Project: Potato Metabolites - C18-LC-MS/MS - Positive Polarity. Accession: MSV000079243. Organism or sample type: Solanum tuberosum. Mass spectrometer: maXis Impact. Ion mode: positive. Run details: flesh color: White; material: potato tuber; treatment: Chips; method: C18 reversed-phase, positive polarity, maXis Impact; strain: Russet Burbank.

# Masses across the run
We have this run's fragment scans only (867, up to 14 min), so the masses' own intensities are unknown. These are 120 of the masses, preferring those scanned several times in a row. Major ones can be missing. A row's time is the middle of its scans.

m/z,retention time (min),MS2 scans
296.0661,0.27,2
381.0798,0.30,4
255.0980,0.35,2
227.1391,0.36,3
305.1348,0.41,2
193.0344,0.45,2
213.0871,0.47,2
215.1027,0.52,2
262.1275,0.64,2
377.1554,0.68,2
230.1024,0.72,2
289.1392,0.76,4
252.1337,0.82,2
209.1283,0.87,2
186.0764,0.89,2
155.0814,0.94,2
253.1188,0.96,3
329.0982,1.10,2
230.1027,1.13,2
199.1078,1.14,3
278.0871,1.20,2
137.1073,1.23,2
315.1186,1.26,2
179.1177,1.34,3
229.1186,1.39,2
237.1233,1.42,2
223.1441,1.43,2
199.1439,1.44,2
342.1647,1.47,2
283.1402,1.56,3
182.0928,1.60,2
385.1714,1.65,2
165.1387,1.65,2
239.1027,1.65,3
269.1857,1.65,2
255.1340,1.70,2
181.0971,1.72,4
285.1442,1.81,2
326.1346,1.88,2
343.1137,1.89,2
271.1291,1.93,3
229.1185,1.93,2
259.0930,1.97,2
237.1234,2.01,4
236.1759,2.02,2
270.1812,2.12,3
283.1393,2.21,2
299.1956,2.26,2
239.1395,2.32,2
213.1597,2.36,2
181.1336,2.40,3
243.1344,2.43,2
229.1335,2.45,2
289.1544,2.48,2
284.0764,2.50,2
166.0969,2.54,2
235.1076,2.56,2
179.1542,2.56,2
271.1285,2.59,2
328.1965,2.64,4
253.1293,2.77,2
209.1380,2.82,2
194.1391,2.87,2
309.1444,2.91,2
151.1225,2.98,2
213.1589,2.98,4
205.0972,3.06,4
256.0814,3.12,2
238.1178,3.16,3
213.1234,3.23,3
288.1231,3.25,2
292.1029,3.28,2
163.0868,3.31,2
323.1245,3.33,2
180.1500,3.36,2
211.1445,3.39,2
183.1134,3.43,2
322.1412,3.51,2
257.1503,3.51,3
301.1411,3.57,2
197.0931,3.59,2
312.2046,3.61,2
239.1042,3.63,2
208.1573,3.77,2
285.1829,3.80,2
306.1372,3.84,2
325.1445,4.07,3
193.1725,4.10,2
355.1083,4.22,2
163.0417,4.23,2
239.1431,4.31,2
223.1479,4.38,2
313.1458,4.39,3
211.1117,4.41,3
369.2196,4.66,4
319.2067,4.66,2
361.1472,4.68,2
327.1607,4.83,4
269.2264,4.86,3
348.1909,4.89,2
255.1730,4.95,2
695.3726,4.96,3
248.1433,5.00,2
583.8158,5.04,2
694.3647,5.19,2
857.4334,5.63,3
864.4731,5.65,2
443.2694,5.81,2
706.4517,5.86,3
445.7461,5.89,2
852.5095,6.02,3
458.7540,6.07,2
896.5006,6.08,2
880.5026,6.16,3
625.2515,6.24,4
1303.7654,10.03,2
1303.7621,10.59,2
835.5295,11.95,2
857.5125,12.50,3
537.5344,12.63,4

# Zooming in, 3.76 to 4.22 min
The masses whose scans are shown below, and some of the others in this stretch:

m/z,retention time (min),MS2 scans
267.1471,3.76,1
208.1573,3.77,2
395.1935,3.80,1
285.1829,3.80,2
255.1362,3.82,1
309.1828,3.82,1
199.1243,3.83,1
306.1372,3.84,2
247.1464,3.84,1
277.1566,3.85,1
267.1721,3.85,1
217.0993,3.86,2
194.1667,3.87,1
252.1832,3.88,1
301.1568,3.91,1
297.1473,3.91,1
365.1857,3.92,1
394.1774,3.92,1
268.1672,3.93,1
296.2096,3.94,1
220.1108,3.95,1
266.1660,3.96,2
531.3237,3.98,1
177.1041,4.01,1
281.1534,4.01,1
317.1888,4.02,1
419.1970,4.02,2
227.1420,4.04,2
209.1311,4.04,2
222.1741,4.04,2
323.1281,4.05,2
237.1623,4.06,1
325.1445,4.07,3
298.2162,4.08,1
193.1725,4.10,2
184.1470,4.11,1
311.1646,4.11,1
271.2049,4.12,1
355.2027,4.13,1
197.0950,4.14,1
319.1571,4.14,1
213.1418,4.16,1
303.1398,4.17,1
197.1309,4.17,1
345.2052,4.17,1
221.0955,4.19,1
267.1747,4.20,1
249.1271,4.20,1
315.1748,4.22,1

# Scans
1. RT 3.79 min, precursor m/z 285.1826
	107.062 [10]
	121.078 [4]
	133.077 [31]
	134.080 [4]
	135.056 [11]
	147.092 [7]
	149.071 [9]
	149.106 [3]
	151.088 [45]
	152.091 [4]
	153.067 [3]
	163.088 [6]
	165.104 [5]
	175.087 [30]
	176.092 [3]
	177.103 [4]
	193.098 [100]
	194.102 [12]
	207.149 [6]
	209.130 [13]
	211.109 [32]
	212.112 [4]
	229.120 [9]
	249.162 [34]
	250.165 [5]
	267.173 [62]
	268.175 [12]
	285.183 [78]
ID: Losses from the precursor: H2O to 267.173, 2 H2O to 249.162.

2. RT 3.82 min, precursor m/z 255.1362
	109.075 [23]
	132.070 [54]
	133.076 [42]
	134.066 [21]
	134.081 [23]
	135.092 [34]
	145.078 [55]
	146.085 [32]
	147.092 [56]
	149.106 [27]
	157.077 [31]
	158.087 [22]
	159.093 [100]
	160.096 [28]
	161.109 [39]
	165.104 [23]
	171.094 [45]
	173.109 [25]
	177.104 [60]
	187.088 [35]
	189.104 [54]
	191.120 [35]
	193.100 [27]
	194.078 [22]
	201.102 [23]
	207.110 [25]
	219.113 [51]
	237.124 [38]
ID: Tentative formulas, best first: C10H24O5P+ 0.13. Losses from the precursor: CH2O2 + H2O to 191.120. Low-mass fragments fit 134.081 C5H12NO3+.

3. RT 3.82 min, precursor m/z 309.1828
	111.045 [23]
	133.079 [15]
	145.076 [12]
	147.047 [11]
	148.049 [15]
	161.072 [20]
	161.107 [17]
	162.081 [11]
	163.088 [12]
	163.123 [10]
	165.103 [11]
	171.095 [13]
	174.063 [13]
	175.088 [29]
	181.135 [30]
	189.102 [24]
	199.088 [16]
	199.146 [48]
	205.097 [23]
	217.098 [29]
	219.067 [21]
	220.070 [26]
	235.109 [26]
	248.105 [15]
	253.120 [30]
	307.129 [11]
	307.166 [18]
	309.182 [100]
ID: Losses from the precursor: C4H8 to 253.120. Low-mass fragments fit 161.107 C10H13N2+, 111.045 C6H7O2+.

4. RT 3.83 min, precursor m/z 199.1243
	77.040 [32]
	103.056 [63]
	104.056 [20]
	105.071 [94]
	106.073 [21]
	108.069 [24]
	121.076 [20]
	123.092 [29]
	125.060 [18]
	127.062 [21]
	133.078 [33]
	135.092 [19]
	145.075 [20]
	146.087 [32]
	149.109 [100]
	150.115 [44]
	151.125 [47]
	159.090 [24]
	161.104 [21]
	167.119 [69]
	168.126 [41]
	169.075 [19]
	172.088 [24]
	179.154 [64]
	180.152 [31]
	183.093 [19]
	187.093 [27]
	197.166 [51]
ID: Low-mass fragments fit 121.076 C7H9N2+, 105.071 C8H9+.

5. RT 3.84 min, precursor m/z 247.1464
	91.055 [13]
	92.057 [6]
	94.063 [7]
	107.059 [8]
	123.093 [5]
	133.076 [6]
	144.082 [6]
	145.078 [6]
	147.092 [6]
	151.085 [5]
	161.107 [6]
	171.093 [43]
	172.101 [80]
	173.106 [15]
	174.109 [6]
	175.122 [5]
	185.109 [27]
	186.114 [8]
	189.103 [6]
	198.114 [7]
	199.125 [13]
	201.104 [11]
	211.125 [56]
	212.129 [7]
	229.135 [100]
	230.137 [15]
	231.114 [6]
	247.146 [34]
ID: Losses from the precursor: H2O to 229.135, 2 H2O to 211.125, C2H6O to 201.104. Low-mass fragments fit 123.093 C7H11N2+, 91.055 C7H7+.

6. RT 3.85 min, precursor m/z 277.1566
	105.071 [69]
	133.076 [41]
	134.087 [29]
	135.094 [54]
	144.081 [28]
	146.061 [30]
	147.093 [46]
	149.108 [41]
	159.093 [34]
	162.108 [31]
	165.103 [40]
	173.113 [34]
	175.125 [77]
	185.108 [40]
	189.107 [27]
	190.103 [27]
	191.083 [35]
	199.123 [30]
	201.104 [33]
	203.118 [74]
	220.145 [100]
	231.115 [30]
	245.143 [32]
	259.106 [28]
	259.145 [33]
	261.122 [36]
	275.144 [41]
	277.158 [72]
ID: Losses from the precursor: H2O to 259.145, C2H6O to 231.115. Low-mass fragments fit 144.081 C10H10N+.

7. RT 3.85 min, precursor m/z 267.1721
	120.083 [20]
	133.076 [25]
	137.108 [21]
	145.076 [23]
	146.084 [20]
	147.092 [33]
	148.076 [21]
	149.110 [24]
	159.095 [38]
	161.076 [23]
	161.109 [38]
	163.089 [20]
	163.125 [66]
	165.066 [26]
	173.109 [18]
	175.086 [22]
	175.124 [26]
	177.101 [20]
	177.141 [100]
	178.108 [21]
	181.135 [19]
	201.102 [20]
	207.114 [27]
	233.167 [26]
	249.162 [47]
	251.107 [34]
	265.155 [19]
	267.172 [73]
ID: Tentative composition C19H23O+. The call may need more than this one scan. Much of the strong signal is not assigned to this ion.

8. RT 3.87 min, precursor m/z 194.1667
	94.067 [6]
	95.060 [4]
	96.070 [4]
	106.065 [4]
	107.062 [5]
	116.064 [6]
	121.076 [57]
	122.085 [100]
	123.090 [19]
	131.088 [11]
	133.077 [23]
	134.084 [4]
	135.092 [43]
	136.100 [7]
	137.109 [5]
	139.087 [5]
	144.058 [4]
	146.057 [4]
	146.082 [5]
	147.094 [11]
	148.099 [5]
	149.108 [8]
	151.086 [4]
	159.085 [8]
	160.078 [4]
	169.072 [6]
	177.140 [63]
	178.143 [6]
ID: C11H20N3+; most likely C11H19N3 as [M+H]+. No structure assigned. This scan alone may not settle the call.
Candidates for C11H19N3 [M+H]+, with the chance of each: Cc1ccc(N)c(NCCCCN)c1 (in silico) (4%); Cc1cncc(C)c1N(C)CC(C)N (4%); (2-butan-2-yl-4,6-dimethylpyrimidin-5-yl)methanamine, CCC(C)c1nc(C)c(CN)c(C)n1 (3%); none of these (89%)
Peaks: 95.060 = C5H7N2+; 121.076 = C7H9N2+; 122.085 = C7H10N2+•; 149.108 = C9H13N2+

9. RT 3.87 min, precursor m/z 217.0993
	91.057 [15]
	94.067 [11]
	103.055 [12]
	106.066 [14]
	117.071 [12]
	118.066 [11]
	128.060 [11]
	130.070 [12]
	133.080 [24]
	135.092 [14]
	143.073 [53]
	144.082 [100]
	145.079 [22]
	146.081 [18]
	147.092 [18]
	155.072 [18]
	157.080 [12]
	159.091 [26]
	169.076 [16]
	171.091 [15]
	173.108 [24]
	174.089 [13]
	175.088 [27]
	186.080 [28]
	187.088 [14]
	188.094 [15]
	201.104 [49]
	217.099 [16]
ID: Tentative formulas, best first: C9H14FN2O3+ 0.11. Losses from the precursor: CH2O to 187.088, C2H2O to 175.088. Low-mass fragments fit 144.082 C10H10N+, 117.071 C9H9+, 106.066 C7H8N+, 103.055 C8H7+.

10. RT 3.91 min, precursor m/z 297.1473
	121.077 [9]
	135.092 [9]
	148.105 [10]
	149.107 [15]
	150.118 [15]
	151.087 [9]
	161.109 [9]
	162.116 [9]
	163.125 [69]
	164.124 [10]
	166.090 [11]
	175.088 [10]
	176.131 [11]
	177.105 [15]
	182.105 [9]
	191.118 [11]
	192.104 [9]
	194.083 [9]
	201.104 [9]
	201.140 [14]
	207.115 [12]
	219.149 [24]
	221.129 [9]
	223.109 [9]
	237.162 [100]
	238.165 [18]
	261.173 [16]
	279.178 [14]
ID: Tentative formulas, best first: C12H26O6P+ 0.14. Low-mass fragments fit 149.107 C9H13N2+.

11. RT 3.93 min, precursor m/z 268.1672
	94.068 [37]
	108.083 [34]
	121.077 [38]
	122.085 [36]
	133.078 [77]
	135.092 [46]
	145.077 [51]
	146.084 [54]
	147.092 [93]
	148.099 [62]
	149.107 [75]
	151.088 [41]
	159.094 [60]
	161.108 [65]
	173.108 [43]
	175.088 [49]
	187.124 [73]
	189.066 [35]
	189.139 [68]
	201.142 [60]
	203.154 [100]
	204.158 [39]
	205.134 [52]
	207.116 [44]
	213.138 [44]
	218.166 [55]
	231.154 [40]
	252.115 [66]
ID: Unassigned.

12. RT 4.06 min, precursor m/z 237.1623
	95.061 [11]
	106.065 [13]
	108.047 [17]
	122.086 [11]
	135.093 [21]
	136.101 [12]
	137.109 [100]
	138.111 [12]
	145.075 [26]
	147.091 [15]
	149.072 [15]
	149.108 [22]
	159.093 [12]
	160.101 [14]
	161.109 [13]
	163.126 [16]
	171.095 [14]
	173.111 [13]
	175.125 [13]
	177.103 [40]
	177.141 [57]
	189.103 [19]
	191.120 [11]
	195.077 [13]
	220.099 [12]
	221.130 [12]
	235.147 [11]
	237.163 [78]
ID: Losses from the precursor: C2H6O to 191.120, C2H4O2 to 177.141.

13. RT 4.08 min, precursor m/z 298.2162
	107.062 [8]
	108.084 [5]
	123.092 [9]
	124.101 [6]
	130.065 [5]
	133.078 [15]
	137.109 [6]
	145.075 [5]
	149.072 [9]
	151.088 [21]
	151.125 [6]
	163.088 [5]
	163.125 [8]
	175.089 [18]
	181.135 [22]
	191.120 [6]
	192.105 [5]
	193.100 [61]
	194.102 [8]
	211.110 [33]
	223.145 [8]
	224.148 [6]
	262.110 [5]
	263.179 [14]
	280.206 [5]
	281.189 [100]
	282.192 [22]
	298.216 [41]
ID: Losses from the precursor: NH3 to 281.189, H2O + NH3 to 263.179. Low-mass fragments fit 130.065 C9H8N+.

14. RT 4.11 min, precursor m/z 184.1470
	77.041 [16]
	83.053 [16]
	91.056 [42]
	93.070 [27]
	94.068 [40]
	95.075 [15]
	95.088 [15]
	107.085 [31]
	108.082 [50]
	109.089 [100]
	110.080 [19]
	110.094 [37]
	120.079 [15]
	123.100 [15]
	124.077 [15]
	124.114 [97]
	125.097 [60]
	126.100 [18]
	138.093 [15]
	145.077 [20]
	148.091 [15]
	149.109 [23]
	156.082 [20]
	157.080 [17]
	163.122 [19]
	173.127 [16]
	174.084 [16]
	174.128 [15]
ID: Losses from the precursor: H2O + NH3 to 149.109. Low-mass fragments fit 125.097 C8H13O+, 124.077 C7H10NO+.

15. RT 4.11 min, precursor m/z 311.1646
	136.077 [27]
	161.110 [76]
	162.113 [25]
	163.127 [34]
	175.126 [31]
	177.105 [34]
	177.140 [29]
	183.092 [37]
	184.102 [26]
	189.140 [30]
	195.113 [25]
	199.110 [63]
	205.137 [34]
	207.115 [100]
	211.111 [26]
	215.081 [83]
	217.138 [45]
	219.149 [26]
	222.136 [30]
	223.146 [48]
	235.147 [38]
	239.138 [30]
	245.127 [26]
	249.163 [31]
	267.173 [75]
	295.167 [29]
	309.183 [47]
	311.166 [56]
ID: Tentative composition C20H23O3+. Much of the strong signal is not assigned to this ion.

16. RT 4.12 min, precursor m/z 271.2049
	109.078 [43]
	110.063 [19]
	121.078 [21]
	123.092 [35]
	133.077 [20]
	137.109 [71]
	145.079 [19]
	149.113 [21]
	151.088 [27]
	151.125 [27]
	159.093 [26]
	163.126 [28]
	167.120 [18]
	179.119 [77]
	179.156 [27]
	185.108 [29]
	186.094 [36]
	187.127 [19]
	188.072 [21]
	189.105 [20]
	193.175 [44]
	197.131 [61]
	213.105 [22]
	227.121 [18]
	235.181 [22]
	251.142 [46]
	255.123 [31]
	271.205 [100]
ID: Unassigned.

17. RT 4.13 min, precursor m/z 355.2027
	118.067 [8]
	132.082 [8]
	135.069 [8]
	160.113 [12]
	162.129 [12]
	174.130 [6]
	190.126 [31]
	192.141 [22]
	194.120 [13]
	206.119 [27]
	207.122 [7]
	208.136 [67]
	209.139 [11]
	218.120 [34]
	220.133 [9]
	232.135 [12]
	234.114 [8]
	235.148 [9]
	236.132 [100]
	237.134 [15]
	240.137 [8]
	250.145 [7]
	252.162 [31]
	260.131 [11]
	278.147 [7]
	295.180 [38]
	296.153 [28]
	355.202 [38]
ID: Tentative composition C21H27N2O3+.
Peaks: 206.119 = C12H16NO2+; 220.133 = C13H18NO2+; 234.114 = C13H16NO3+; 235.148 = C18H19+; 236.132 = C16H16N2+•; 240.137 = C16H18NO+; 250.145 = C14H20NO3+; 252.162 = C17H20N2+•; 260.131 = C18H16N2+•; 295.180 = C19H23N2O+; 296.153 = C18H20N2O2+•; 355.202 = precursor

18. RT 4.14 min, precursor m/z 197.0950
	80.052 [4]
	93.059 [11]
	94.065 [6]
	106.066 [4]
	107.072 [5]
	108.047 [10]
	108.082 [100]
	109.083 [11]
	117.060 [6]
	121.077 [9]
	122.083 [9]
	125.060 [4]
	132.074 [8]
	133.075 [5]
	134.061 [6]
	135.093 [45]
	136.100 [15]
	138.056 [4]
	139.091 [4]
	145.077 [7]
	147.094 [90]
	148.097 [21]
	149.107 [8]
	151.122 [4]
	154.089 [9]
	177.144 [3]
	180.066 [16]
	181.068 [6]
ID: No annotation.

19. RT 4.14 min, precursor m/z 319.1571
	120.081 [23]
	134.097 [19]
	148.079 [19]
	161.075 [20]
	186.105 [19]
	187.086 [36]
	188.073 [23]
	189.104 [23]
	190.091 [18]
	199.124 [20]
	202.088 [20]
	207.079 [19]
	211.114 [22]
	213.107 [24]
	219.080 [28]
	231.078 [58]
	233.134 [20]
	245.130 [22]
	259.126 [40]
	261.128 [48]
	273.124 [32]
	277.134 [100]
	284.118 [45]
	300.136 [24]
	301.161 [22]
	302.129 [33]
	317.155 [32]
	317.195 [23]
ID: Losses from the precursor: NH3 to 302.129. Low-mass fragments fit 134.097 C9H12N+, 120.081 C8H10N+.

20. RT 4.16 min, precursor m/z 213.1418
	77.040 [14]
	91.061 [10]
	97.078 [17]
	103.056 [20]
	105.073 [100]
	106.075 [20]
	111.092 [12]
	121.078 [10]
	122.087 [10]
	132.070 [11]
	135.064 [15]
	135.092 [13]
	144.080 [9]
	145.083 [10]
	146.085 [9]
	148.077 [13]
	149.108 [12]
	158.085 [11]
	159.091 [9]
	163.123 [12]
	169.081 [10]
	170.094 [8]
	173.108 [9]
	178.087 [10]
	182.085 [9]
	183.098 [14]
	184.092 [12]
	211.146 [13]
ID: Tentative formulas, best first: C11H21N2S+ 0.16. Low-mass fragments fit 111.092 C6H11N2+.

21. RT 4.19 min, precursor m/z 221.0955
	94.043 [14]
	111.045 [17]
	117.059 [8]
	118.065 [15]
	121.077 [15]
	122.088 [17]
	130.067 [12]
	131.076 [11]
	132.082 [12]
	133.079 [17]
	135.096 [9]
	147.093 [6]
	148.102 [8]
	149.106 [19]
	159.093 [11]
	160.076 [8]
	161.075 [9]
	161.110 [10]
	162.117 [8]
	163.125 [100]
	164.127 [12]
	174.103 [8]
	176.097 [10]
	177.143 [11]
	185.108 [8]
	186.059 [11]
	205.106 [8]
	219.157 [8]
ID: Losses from the precursor: H2O + NH3 to 186.059.

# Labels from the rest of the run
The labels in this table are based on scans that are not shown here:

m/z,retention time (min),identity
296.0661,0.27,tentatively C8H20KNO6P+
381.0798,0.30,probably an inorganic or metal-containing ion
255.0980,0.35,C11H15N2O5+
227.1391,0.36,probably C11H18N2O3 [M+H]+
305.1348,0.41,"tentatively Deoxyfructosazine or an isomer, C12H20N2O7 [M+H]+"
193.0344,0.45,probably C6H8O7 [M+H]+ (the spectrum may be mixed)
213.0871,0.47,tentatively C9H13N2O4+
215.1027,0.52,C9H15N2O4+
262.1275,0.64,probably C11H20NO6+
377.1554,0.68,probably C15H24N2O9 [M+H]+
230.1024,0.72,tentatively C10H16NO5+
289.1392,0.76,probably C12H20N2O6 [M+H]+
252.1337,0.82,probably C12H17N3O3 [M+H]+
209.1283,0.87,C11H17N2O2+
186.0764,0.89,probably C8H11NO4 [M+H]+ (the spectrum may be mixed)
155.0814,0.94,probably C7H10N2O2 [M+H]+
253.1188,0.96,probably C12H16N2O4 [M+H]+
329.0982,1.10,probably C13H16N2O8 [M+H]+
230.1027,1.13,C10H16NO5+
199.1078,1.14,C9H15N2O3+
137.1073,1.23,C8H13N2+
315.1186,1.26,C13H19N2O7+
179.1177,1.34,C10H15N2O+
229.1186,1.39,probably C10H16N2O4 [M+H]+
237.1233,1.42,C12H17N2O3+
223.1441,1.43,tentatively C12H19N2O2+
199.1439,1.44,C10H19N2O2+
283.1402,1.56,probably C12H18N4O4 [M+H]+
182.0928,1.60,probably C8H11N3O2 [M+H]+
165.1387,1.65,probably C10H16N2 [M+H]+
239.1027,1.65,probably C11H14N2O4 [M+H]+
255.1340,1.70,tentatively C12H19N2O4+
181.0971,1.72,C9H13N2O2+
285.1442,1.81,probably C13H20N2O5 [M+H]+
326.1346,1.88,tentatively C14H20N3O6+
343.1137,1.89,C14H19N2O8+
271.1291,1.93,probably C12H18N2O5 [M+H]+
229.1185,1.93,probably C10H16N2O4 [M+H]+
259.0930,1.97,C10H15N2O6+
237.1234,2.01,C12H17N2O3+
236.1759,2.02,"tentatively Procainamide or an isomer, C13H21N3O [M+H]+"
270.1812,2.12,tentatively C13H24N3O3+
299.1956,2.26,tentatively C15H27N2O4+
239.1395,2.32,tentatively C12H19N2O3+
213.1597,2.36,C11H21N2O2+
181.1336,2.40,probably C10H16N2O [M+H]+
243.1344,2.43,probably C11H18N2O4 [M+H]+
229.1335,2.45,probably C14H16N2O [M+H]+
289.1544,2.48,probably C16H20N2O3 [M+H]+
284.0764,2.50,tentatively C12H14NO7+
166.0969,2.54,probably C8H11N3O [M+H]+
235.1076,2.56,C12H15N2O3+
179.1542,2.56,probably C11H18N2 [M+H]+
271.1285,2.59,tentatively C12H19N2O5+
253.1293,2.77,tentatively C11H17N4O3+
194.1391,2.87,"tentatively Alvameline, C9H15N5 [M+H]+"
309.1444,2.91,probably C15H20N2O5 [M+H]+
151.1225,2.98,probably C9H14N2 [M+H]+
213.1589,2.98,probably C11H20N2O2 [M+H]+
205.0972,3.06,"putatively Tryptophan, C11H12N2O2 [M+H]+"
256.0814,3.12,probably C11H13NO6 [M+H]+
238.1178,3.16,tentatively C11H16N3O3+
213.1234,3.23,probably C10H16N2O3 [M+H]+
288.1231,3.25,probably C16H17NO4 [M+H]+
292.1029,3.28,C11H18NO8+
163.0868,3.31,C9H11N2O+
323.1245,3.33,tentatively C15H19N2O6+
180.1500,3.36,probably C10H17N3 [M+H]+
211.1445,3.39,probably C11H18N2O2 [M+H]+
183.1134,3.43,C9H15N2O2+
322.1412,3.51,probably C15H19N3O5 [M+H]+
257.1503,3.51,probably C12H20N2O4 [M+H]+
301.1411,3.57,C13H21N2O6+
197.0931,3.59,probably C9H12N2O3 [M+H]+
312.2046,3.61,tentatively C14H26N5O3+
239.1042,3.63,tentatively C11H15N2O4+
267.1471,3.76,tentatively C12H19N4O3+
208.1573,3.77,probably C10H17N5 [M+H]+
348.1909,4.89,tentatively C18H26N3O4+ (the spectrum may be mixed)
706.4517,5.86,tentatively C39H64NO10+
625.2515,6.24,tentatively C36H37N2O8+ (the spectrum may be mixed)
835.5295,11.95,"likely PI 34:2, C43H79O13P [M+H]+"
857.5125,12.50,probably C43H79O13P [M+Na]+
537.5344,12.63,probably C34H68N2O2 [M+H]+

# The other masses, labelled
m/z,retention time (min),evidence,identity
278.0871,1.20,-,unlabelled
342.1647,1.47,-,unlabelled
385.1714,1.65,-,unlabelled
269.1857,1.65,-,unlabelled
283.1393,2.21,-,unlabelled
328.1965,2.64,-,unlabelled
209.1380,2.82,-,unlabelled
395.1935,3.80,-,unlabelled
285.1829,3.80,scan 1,unlabelled
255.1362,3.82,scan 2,unlabelled
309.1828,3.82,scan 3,unlabelled
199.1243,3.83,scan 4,unlabelled
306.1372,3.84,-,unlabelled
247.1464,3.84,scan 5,unlabelled
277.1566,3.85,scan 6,unlabelled
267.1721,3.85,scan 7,tentatively C19H23O+ (the spectrum may be mixed)
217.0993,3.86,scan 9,unlabelled
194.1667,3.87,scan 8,probably C11H19N3 [M+H]+
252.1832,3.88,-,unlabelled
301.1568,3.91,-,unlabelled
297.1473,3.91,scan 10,unlabelled
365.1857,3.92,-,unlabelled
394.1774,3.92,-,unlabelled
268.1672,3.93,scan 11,unlabelled
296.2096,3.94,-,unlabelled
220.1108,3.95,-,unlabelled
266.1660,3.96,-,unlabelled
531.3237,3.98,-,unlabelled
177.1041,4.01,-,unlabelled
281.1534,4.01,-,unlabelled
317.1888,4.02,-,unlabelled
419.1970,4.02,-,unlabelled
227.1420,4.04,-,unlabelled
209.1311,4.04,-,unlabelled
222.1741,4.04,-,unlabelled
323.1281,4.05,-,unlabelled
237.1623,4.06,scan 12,unlabelled
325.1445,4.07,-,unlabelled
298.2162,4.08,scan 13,unlabelled
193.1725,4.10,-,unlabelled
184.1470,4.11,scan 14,unlabelled
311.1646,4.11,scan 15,tentatively C20H23O3+ (the spectrum may be mixed)
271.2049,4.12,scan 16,unlabelled
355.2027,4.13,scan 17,tentatively C21H27N2O3+
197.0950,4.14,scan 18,unlabelled
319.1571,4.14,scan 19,unlabelled
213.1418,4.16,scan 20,unlabelled
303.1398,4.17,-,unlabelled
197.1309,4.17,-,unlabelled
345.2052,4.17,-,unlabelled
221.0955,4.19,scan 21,unlabelled
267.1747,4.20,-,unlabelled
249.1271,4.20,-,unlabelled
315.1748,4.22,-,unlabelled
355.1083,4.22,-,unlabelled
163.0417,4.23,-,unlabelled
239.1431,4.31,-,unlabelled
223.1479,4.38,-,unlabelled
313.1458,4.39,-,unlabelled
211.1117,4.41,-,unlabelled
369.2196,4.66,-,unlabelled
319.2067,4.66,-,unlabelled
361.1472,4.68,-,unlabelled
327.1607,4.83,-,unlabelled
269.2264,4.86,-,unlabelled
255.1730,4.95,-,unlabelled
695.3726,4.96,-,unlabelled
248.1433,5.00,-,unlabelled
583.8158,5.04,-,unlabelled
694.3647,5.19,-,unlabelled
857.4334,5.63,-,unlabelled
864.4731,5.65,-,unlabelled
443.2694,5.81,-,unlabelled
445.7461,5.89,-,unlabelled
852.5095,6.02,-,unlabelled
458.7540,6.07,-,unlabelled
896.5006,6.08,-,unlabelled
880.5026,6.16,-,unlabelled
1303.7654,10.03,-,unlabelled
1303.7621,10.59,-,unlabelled